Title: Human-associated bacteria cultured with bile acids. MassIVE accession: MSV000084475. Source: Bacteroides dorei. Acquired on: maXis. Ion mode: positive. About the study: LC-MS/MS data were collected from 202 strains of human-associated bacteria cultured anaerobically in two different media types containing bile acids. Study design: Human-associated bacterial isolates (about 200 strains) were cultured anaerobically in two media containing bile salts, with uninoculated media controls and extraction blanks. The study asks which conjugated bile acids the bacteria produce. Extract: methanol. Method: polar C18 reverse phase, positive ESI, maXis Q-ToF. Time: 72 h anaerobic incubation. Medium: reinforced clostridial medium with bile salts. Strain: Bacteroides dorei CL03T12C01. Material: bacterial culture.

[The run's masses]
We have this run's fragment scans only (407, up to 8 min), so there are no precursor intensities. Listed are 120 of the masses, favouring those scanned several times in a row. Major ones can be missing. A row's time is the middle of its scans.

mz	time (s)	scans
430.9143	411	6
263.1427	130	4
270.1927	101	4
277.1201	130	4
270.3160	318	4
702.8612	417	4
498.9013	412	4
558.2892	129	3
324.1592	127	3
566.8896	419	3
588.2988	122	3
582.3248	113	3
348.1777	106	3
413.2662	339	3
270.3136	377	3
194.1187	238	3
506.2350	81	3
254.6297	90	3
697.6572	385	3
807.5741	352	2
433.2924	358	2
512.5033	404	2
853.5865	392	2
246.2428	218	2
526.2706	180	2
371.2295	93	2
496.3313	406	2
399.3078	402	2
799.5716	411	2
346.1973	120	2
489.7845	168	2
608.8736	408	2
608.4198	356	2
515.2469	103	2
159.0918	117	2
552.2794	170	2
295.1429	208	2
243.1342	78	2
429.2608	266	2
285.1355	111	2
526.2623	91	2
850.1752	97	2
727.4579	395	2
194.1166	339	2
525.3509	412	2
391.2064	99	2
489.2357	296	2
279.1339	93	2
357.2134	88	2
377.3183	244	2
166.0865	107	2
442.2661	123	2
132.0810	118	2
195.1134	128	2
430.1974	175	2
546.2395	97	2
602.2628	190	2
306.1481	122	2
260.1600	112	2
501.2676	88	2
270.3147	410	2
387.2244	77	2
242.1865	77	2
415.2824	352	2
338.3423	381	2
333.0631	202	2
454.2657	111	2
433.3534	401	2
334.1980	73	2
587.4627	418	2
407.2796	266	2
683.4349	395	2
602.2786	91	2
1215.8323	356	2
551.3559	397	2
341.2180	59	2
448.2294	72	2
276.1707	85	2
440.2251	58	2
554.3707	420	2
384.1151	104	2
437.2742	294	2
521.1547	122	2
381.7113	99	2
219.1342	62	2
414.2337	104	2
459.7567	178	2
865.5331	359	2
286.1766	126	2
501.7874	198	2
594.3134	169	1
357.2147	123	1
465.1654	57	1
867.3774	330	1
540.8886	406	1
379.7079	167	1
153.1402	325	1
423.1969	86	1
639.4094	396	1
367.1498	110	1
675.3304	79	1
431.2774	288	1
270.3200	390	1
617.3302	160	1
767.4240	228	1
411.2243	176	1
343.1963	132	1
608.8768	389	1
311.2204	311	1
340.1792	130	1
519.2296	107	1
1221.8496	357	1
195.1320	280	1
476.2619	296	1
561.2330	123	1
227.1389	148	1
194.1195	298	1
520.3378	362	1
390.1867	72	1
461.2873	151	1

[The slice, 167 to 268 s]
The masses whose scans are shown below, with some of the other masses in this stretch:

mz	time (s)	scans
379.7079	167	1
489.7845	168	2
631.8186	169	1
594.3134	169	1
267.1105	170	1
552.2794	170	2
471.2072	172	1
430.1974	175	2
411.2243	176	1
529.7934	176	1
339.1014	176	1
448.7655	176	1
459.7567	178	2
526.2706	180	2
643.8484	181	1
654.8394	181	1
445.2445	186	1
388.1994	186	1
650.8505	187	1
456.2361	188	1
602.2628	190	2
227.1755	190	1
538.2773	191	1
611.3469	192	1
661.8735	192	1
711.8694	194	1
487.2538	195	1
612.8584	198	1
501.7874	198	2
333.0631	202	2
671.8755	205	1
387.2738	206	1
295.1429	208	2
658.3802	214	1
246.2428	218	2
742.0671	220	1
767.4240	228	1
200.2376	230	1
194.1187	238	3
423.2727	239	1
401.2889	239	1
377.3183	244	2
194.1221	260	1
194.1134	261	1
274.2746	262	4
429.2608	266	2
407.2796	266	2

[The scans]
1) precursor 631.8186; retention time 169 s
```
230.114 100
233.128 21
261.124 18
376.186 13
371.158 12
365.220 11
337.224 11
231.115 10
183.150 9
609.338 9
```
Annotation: Formula: undetermined. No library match.

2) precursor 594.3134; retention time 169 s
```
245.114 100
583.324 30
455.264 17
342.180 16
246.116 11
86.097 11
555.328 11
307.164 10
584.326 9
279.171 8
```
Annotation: Low-mass fragments fit 86.097 C5H12N+. Formula: undetermined. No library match.

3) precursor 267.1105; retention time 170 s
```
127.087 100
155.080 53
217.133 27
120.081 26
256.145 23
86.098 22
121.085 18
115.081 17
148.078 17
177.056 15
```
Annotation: Tentative composition C11H15N4O4+. This scan alone may not settle the call.

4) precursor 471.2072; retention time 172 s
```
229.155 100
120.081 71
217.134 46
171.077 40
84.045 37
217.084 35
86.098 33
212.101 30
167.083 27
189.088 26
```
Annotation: Low-mass fragments fit 120.081 C8H10N+, 84.045 C4H6NO+. Often a marker: 120.081 (phenylalanine immonium), 84.045 (glutamate or glutamine fragment); isomers are possible. Formula: undetermined. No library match.

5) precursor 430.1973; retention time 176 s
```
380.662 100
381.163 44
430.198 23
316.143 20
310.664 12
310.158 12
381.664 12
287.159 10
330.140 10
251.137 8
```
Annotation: Formula: undetermined. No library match.

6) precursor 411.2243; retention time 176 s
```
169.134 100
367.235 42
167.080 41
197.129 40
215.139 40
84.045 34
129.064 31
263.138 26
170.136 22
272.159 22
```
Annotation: Tentative composition C19H31N4O6+. This scan alone may not settle the call. Confidence 0.78.
Peak assignments: 169.134 = C9H17N2O+; 197.129 = C10H17N2O2+; 215.139 = C10H19N2O3+; 263.138 = C14H19N2O3+; 272.159 = C12H22N3O4+; 367.235 = C18H31N4O4+

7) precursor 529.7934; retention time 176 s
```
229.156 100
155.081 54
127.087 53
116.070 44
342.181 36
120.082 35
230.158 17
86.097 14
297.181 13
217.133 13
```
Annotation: Low-mass fragments fit 127.087 C6H11N2O+, 120.082 C8H10N+, 116.070 C5H10NO2+, 86.097 C5H12N+. Often a marker: 120.082 (phenylalanine immonium); isomers are possible. Formula: undetermined. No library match.

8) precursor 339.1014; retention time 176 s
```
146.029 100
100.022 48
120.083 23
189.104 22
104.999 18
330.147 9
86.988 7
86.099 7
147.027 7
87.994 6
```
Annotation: Tentative composition C15H19N2O5S+. This scan alone may not settle the call.

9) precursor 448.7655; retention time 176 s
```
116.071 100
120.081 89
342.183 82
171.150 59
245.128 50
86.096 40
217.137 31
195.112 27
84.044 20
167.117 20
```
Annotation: Low-mass fragments fit 171.150 C9H19N2O+, 120.081 C8H10N+, 116.071 C5H10NO2+, 86.096 C5H12N+, 84.044 C4H6NO+. Often a marker: 120.081 (phenylalanine immonium), 86.096 (leucine or isoleucine immonium), 84.044 (glutamate or glutamine fragment); isomers are possible. Formula: undetermined. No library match.

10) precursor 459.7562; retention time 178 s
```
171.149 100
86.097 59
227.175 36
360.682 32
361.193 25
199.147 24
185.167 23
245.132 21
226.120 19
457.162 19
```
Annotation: Low-mass fragments fit 171.149 C9H19N2O+, 86.097 C5H12N+. Often a marker: 86.097 (leucine or isoleucine immonium); isomers are possible. Formula: undetermined. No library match.

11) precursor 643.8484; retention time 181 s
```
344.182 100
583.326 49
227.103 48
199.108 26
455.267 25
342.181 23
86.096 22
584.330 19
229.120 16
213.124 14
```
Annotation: Low-mass fragments fit 86.096 C5H12N+. Often a marker: 86.096 (leucine or isoleucine immonium); isomers are possible. Formula: undetermined. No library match.

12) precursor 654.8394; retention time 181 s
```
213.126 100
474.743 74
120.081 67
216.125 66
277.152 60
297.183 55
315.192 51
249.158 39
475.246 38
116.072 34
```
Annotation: Low-mass fragments fit 120.081 C8H10N+. Often a marker: 120.081 (phenylalanine immonium); isomers are possible. Formula: undetermined. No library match.

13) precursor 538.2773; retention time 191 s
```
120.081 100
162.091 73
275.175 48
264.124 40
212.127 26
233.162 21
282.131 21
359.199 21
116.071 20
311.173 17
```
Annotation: Ion C26H40N3O9+, likely [M+H]+ of C26H39N3O9; structure open. Confidence 0.80.
Peak assignments: 116.071 = C5H10NO2+; 120.081 = C8H10N+; 162.091 = C10H12NO+; 212.127 = C11H18NO3+; 264.124 = C14H18NO4+; 275.175 = C16H23N2O2+; 311.173 = C16H25NO5+•
Possible structures for C26H39N3O9 [M+H]+ (probability): CC(C)CC(NC(=O)C(Cc1ccccc1)NCC(=O)C(O)C(O)C(O)CO)C(=O)N1CCCC1C(=O)O (in silico), p=12%; CC(C)CC(NC(=O)C(Cc1ccccc1)NC1OC(CO)C(O)C(O)C1O)C(=O)N1CCCC1C(=O)O (in silico), p=3%; not listed, p=85%

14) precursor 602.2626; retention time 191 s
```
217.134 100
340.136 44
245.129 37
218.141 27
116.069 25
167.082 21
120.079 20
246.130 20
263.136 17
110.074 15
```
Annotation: Ion C29H40N5O7S+, likely [M+H]+ of C29H39N5O7S; structure open. This scan alone may not settle the call. Confidence 0.85.
Peak assignments: 167.082 = C8H11N2O2+; 217.134 = C13H17N2O+; 218.141 = C11H16N5+; 245.129 = C14H17N2O2+; 246.130 = C15H20NS+; 340.136 = C20H22NO2S+
Possible structures for C29H39N5O7S [M+H]+ (probability): CSCCC(NC(=O)C1CCC(=O)N1)C(=O)N1CCCC1C(=O)NC(Cc1ccccc1)C(=O)N1CCCC1C(=O)O (in silico), p=18%; not listed, p=82%

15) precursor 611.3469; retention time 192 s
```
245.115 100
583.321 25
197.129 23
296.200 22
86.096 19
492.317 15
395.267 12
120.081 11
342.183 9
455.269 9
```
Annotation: Low-mass fragments fit 120.081 C8H10N+, 86.096 C5H12N+. Often a marker: 86.096 (leucine or isoleucine immonium); isomers are possible. Formula: undetermined. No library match.

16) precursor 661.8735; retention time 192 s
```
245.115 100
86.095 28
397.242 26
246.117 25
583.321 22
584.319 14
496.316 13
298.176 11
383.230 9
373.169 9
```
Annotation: Low-mass fragments fit 86.095 C5H12N+. Often a marker: 86.095 (leucine or isoleucine immonium); isomers are possible. Formula: undetermined. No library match.

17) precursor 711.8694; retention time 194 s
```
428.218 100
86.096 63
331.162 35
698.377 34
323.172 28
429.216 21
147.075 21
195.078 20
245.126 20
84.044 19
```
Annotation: Low-mass fragments fit 86.096 C5H12N+, 84.044 C4H6NO+. Often a marker: 86.096 (leucine or isoleucine immonium), 84.044 (glutamate or glutamine fragment); isomers are possible. Formula: undetermined. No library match.

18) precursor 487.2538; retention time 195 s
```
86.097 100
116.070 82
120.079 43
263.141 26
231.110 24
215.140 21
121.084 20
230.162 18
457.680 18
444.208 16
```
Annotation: Tentative composition C25H35N4O6+. This scan alone may not settle the call. Confidence 0.86.
Peak assignments: 86.097 = C5H12N+; 116.070 = C5H10NO2+; 215.140 = C10H19N2O3+; 263.141 = C17H17N3+•

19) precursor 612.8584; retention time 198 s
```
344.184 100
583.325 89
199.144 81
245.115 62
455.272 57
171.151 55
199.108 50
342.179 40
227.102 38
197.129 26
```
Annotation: Formula: undetermined. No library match.

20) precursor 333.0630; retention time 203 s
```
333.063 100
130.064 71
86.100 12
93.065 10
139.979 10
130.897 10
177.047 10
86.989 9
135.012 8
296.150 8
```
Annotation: Tentatively Sulfadimethoxine, COc1cc(NS(=O)(=O)c2ccc(N)cc2)nc(OC)n1 (C12H14N4O4S, [M+Na]+). Confidence 0.52. Likely class: Benzene and substituted derivatives. Another ion of the same compound would help confirm this.
Peak assignments: 86.989 = C3H3OS+; 93.065 = C2H9N2O2+; 130.064 = C9H8N+; 177.047 = C7H10N2NaS+; 333.063 = precursor

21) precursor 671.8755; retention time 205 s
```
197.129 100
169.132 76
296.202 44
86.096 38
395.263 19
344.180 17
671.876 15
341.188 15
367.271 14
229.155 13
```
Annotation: Low-mass fragments fit 86.096 C5H12N+. Often a marker: 86.096 (leucine or isoleucine immonium); isomers are possible. Formula: undetermined. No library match.

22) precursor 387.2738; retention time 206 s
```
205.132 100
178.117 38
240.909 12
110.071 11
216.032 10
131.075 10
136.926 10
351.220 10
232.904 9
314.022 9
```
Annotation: Tentative composition C20H36N4NaO2+. This scan alone may not settle the call. Confidence 0.76.
Peak assignments: 110.071 = C5H8N3+; 205.132 = C10H18N2NaO+

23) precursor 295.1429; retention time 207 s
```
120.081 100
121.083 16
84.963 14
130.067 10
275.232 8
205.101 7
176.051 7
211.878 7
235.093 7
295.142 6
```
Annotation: Ion C18H19N2O2+, likely [M+H]+ of C18H18N2O2; structure open. This scan alone may not settle the call. Confidence 0.71.
Peak assignments: 120.081 = C8H10N+; 205.101 = C16H13+; 295.142 = precursor

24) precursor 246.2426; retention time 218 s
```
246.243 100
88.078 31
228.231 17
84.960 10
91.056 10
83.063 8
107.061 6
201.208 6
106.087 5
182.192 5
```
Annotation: Tentative composition C14H32NO2+.

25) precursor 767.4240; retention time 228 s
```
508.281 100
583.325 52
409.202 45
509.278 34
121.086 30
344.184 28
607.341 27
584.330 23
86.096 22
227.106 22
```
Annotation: Low-mass fragments fit 121.086 C5H13O3+, 86.096 C5H12N+. Often a marker: 86.096 (leucine or isoleucine immonium); isomers are possible. Formula: undetermined. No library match.

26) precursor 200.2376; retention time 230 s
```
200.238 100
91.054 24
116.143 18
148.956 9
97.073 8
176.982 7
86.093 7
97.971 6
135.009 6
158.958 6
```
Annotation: Tentative composition C13H30N+.

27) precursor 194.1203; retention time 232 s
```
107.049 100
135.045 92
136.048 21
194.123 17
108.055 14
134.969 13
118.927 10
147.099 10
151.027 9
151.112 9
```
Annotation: Formula: undetermined. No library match.

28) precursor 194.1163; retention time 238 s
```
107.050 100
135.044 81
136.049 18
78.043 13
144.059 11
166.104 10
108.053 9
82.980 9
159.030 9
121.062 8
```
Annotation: Composition C11H16NO2+; not identified further. This scan alone may not settle the call. Confidence 0.97.
Peak assignments: 107.050 = C7H7O+; 135.044 = C8H7O2+

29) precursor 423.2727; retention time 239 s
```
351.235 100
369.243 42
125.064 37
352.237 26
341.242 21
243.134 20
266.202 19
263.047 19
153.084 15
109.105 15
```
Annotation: Composition C24H39O6+; not identified further. This scan alone may not settle the call. Much of the strong signal is not assigned to this ion.

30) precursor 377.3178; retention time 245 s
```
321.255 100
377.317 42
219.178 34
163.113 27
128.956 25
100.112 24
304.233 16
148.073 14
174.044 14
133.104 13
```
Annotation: Composition C23H41N2O2+; not identified further. This scan alone may not settle the call. Much of the strong signal is not assigned to this ion.

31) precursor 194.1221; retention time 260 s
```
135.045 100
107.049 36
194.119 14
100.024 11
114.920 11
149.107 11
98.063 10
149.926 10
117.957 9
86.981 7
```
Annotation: Formula: undetermined. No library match.

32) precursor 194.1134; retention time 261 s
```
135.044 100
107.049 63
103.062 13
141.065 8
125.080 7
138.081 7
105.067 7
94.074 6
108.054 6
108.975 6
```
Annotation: Formula: undetermined. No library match.

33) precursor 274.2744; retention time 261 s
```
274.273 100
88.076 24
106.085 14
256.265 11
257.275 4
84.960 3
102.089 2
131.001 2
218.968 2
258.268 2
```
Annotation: [M+H]+ of C16H35NO2; a weak lead is Lauryldiethanolamine, CCCCCCCCCCCCN(CCO)CCO or something close to it. Confidence 0.56.
Peak assignments: 88.076 = C4H10NO+; 256.265 = C16H34NO+; 274.273 = precursor

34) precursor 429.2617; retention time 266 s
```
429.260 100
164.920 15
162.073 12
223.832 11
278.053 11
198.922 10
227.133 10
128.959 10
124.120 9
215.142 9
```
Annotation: Composition C24H38NaO5+; not identified further. This scan alone may not settle the call.

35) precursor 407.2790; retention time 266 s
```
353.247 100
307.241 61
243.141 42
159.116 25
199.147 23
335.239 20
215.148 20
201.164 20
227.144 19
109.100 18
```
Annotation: Likely 3-alpha-7-beta-12-keto, CC(CCC(=O)O)C1CCC2C3C(O)CC4CC(O)CCC4(C)C3CC(=O)C12C (C24H38O5, [M+H]+).

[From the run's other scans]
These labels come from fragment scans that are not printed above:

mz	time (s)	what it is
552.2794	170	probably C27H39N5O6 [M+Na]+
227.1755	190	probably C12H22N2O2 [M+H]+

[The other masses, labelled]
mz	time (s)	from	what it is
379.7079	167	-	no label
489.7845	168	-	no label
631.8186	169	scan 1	no label
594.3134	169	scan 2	no label
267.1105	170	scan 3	tentatively C11H15N4O4+
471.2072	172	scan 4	no label
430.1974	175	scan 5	no label
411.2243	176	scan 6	tentatively C19H31N4O6+
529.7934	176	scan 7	no label
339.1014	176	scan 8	tentatively C15H19N2O5S+
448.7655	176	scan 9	no label
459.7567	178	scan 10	no label
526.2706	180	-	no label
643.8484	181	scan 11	no label
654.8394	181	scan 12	no label
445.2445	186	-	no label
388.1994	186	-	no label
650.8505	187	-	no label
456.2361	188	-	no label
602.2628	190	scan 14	probably C29H39N5O7S [M+H]+
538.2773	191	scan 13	probably C26H39N3O9 [M+H]+
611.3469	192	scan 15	no label
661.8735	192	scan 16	no label
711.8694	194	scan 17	no label
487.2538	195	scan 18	tentatively C25H35N4O6+
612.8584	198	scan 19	no label
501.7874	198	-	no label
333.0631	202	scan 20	tentatively Sulfadimethoxine, C12H14N4O4S [M+Na]+, often an added standard
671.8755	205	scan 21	no label
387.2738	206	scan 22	tentatively C20H36N4NaO2+
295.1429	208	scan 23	probably C18H18N2O2 [M+H]+
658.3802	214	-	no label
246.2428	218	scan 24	tentatively C14H32NO2+
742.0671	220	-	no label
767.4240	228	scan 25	no label
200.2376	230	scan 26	tentatively C13H30N+
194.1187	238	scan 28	probably C11H16NO2+
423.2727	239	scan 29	probably C24H39O6+ (the spectrum may be mixed)
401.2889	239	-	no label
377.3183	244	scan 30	probably C23H41N2O2+ (the spectrum may be mixed)
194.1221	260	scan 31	no label
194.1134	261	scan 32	no label
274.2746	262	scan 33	tentatively Lauryldiethanolamine or an isomer, C16H35NO2 [M+H]+, usually a lab contaminant
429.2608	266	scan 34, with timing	probably [M+Na]+ of the molecule that gives 407.2796 (likely 3-alpha-7-beta-12-keto)
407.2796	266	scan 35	likely 3-alpha-7-beta-12-keto, C24H38O5 [M+H]+

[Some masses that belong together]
- At 266 s, 2 masses probably come from one molecule, likely 3-alpha-7-beta-12-keto (C24H38O5): 407.2796 [M+H]+ and 429.2608 [M+Na]+.